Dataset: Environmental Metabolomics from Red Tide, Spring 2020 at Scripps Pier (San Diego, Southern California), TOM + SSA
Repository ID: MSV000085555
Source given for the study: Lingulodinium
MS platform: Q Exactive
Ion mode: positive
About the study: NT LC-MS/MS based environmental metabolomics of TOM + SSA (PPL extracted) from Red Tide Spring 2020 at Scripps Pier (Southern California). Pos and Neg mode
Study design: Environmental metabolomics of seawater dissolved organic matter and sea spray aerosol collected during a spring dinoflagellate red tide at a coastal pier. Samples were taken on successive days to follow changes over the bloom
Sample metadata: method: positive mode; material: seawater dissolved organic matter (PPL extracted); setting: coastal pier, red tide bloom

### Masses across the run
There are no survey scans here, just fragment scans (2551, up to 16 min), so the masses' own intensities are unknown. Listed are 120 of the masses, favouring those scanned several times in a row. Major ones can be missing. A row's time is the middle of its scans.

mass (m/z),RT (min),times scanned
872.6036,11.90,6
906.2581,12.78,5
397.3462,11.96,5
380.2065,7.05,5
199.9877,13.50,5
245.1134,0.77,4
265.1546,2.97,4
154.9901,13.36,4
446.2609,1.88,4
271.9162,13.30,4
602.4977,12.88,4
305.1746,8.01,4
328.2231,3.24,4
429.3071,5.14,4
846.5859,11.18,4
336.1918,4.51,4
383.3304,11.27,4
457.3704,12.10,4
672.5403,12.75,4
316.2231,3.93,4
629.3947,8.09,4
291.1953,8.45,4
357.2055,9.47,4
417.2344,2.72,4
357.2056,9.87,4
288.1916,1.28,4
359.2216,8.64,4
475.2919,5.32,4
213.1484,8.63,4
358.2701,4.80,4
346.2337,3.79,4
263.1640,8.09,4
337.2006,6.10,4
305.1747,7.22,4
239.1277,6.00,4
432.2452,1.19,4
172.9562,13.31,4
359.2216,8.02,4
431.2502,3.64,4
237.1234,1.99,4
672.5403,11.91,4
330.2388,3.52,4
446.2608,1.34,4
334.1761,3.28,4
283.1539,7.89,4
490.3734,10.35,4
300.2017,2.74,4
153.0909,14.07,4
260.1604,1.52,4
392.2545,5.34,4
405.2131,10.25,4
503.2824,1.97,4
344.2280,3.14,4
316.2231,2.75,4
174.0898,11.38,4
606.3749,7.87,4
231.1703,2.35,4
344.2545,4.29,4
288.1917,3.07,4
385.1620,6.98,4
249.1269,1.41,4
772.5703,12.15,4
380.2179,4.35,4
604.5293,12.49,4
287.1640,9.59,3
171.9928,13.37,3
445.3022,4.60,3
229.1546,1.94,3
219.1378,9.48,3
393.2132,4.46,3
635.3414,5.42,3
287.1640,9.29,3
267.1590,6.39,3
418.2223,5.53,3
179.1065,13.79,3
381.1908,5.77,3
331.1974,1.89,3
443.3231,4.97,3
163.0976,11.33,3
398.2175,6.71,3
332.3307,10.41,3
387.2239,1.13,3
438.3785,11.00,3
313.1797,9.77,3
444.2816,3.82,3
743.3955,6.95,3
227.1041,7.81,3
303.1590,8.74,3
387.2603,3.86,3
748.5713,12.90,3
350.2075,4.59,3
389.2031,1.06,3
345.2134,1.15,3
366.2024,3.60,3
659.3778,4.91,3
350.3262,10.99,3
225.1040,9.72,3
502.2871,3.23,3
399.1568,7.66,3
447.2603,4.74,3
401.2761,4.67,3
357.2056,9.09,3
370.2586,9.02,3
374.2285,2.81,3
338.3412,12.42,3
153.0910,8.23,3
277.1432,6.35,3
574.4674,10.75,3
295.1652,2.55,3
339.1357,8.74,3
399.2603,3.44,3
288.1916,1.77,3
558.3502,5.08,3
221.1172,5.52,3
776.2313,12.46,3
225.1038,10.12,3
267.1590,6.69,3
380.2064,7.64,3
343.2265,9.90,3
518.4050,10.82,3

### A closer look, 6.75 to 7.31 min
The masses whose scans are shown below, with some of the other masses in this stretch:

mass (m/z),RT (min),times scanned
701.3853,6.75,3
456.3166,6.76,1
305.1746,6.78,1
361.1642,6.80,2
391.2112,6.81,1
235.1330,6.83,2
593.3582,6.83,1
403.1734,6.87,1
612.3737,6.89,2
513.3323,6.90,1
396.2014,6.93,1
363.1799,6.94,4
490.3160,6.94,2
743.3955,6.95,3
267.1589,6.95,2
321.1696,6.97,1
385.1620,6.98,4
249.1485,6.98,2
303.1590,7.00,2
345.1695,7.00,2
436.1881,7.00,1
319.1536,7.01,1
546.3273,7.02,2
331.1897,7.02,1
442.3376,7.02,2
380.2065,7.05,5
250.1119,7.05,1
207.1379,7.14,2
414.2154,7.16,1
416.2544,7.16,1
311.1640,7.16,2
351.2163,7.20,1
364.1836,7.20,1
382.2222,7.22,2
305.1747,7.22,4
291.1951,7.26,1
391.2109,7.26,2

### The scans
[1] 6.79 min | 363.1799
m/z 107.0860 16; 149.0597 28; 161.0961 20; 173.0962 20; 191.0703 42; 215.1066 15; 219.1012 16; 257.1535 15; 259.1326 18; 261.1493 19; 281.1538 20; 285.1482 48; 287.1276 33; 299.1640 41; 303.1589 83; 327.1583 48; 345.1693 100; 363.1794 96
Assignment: The ion is C20H27O6+.

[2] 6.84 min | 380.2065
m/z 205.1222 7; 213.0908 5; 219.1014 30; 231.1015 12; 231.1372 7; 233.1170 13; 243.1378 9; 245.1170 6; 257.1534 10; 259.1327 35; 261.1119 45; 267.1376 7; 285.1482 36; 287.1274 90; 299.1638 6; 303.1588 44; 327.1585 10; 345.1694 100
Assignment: Ion C20H30NO6+, likely [M+NH4]+ of C20H26O6; structure open.

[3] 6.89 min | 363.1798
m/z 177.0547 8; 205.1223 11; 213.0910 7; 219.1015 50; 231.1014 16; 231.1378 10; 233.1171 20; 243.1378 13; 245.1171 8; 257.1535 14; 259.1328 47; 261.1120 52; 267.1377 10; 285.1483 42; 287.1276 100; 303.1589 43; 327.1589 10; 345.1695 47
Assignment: Ion C20H27O6+, likely [M+H]+ of C20H26O6; structure open.

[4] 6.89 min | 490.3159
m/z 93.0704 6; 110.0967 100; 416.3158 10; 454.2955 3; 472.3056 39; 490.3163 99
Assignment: The ion is C28H44NO6+.

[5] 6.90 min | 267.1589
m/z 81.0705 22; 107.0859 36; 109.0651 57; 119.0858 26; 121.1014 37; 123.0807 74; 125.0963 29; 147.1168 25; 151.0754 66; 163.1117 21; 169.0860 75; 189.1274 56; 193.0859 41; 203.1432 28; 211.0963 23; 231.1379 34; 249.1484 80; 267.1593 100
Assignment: The ion is C15H23O4+.

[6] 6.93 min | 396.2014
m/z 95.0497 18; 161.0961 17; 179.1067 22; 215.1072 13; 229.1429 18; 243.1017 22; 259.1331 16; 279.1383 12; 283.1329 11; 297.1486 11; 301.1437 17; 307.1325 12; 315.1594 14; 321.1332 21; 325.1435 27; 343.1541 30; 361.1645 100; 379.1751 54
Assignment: Ion C20H30NO7+, likely [M+NH4]+ of C20H26O7; structure open.

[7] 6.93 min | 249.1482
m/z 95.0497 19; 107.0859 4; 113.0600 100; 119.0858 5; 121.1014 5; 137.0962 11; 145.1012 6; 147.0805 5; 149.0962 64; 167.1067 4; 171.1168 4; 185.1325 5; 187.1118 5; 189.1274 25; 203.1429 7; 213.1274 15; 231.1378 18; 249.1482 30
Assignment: The ion is C15H21O3+.

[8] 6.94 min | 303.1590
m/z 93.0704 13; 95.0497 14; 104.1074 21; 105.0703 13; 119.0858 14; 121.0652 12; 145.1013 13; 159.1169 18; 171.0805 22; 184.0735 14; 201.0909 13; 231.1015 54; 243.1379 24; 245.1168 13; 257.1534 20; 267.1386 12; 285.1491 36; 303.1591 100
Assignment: The ion is C18H23O4+.

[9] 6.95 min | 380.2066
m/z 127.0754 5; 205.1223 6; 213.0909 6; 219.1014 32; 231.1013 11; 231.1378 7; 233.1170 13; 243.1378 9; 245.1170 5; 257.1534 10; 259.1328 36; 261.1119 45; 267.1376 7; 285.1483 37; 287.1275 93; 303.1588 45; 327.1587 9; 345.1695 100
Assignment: Ion C20H30NO6+, likely [M+NH4]+ of C20H26O6; structure open.

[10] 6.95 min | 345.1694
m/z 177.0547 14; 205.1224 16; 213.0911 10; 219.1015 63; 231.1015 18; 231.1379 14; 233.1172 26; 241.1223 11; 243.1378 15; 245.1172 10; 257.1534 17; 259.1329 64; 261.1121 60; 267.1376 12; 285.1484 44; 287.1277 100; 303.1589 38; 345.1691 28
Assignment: The ion is C20H25O5+.

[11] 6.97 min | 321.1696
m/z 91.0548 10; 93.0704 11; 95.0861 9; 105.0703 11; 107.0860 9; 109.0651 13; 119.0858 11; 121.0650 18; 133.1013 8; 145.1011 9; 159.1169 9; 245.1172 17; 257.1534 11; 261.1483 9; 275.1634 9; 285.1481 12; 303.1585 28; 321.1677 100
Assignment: Level 3: related to the [M+H-H2O]+ ion of artemisinin, CC1CCC2C(C)C(=O)OC3OC4(C)CCC1C32OO4, with +C3H4O (+56.0262 Da). That gives C18H25O5+. The link is tentative.

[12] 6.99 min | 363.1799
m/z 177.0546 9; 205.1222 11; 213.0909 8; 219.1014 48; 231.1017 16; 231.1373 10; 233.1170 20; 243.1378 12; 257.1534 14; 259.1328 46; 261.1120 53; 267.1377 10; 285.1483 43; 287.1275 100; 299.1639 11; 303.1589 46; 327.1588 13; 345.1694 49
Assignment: Ion C20H27O6+, likely [M+H]+ of C20H26O6; structure open.

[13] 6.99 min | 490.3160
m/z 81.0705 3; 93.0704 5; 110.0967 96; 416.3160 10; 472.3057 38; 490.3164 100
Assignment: The ion is C28H44NO6+.

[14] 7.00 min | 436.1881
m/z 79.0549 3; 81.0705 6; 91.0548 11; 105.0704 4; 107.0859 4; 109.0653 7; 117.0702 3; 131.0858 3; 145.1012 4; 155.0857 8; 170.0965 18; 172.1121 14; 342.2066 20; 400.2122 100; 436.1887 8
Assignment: Losses from the precursor: HCl to 400.2122. Small ions: 172.1121 C12H14N+, 170.0965 C12H12N+, 155.0857 C12H11+, 109.0653 C7H9O+, 91.0548 C7H7+. Tentative formulas, best first: C23H31ClNO5+, score 0.15.

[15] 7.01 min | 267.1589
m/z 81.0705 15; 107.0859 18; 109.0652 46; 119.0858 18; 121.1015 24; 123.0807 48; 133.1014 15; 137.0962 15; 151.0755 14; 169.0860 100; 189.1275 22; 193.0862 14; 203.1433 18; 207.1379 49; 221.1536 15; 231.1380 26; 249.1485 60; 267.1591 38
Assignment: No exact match. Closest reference: parthenolide, C=C1C(=O)OC2C1CCC(C)=CCCC1(C)OC21 ([M+H]+ 249.1485), shifted by +18.0106 (+H2O). That gives C15H23O4+. The formula is firmer than the structure.

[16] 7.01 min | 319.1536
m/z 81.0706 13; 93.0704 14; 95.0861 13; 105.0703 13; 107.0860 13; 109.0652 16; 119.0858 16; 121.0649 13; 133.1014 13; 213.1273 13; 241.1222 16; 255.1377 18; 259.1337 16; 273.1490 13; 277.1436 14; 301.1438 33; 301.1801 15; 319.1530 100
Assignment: Ion C18H23O5+, likely [M+H]+ of C18H22O5; structure open.

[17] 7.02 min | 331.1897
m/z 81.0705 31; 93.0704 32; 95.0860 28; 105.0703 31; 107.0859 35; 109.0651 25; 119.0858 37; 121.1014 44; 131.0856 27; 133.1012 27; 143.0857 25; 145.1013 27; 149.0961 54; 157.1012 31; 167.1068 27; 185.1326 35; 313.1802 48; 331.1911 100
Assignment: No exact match. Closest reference: 9-hydroxy-1,4a-dimethyl-7-propan-2-yl-2,3,4,9,10,10a-hexahydrophenanthrene-1-carboxylic acid, CC(C)c1ccc2c(c1)C(O)CC1C(C)(C(=O)O)CCCC21C ([M+H]+ 317.2111), shifted by +13.9793 (+O -H2). Likely C20H26O4, observed as [M+H]+. The formula is firmer than the structure.

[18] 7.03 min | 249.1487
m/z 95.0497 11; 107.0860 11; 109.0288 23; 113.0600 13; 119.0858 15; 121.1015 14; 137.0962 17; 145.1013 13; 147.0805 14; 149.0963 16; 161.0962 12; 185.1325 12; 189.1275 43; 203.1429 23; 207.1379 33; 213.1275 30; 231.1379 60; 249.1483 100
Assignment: The ion is C15H21O3+.

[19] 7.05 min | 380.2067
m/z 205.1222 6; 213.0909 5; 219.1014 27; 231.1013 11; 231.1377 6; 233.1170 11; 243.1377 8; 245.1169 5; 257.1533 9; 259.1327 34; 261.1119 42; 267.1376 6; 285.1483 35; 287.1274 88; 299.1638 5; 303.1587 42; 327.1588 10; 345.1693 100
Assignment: The ion is C20H30NO6+.

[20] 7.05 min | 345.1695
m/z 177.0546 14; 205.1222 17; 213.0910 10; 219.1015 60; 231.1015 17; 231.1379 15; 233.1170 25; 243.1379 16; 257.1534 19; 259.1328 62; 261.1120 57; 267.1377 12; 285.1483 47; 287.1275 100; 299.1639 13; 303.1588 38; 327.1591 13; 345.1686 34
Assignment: The ion is C20H25O5+.

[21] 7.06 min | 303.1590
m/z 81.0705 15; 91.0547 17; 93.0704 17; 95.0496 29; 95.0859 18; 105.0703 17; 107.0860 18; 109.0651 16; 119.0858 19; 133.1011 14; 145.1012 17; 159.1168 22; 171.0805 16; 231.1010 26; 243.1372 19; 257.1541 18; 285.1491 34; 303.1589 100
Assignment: The ion is C18H23O4+.

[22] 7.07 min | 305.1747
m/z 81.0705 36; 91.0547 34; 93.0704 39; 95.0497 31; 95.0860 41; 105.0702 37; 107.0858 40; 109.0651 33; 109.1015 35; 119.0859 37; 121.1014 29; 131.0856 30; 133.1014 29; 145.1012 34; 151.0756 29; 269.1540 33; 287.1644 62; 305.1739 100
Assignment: The ion is C18H25O4+.

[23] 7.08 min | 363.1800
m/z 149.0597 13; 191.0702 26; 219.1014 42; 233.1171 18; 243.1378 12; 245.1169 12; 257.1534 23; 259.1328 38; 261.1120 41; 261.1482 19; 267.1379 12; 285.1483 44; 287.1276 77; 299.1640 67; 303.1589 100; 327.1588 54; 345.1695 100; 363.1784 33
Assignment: The ion is C20H27O6+.

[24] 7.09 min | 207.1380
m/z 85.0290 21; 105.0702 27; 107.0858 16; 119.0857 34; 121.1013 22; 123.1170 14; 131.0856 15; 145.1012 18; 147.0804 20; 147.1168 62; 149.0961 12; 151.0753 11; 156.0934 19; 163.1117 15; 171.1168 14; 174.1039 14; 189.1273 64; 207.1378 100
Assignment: The ion is C13H19O2+.

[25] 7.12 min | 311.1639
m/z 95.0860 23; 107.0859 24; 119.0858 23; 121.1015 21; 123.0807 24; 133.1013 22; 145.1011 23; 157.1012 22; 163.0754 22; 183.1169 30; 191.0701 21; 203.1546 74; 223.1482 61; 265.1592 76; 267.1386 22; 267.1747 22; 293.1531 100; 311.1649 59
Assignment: The ion is C20H23O3+.

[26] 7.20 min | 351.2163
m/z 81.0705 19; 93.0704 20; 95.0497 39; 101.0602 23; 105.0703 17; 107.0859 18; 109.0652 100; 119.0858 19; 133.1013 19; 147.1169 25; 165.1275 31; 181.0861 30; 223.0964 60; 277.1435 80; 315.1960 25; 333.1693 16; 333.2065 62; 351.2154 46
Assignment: The ion is C20H31O5+.

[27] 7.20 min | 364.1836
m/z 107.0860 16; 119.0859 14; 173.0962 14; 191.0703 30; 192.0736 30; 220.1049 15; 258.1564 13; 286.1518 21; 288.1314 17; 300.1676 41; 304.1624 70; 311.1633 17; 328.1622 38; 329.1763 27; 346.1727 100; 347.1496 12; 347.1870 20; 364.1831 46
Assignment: Losses from the precursor: H2O to 346.1727, 2 H2O to 328.1622, C2H4O2 to 304.1624, CH2O2 + H2O to 300.1676. The ion is C20H27O6+. The selected precursor is its M+1 isotope peak.

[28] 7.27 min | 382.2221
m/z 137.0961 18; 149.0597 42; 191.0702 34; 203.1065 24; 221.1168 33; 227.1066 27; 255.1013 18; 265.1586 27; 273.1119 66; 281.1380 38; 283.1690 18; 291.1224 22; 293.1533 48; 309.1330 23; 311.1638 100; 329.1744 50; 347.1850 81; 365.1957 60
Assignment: Ion C20H32NO6+, likely [M+NH4]+ of C20H28O6; structure open.

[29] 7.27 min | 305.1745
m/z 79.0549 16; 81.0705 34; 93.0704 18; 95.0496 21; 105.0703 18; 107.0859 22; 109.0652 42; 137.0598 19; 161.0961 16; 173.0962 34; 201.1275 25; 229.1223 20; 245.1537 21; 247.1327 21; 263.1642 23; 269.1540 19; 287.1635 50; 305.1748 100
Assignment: Level 3: related to the [M+H-2H2O]+ ion of Dihydroartemisinin, CC1CCC2C(C)C(O)OC3OC4(C)CCC1C32OO4, with +C3H4O (+56.0262 Da). Ion formula C18H25O4+. The link is tentative.

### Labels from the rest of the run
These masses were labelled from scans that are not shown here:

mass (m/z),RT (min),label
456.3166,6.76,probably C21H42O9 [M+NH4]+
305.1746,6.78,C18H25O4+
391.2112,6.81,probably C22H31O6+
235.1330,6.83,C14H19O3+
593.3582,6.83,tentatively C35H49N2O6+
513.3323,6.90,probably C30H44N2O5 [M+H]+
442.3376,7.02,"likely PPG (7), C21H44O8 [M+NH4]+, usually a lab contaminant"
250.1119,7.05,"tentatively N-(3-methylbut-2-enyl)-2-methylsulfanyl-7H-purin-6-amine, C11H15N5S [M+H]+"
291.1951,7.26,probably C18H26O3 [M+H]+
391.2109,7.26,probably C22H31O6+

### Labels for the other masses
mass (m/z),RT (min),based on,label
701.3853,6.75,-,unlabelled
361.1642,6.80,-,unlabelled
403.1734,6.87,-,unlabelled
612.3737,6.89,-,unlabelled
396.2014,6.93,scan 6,probably C20H26O7 [M+NH4]+
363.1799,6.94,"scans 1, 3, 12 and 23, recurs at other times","probably C20H26O6 [M+H]+ (perhaps background, or a peak's tail)"
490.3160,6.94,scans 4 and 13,C28H44NO6+
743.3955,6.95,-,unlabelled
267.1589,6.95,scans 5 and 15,C15H23O4+
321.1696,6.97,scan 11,C18H25O5+
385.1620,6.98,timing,probably [M+Na]+ of the molecule that gives 380.2065 (C20H26O6)
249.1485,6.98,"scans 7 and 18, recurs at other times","C15H21O3+ (perhaps background, or a peak's tail)"
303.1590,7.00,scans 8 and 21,C18H23O4+
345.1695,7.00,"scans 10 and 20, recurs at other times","C20H25O5+ (perhaps background, or a peak's tail)"
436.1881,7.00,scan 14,unlabelled
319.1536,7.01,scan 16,probably C18H22O5 [M+H]+
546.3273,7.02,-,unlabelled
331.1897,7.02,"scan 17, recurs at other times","probably C20H26O4 [M+H]+ (perhaps background, or a peak's tail)"
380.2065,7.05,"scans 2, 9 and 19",probably C20H26O6 [M+NH4]+
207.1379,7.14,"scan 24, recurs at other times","C13H19O2+ (perhaps background, or a peak's tail)"
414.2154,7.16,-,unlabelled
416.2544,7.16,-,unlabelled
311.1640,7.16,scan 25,C20H23O3+
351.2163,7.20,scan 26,C20H31O5+
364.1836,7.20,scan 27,perhaps an isotope peak of C20H27O6+
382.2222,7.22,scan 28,probably C20H28O6 [M+NH4]+
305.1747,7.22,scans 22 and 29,C18H25O4+

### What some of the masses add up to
- At 7.05 min, 2 masses probably come from one molecule, C20H26O6: 380.2065 [M+NH4]+ and 385.1620 [M+Na]+.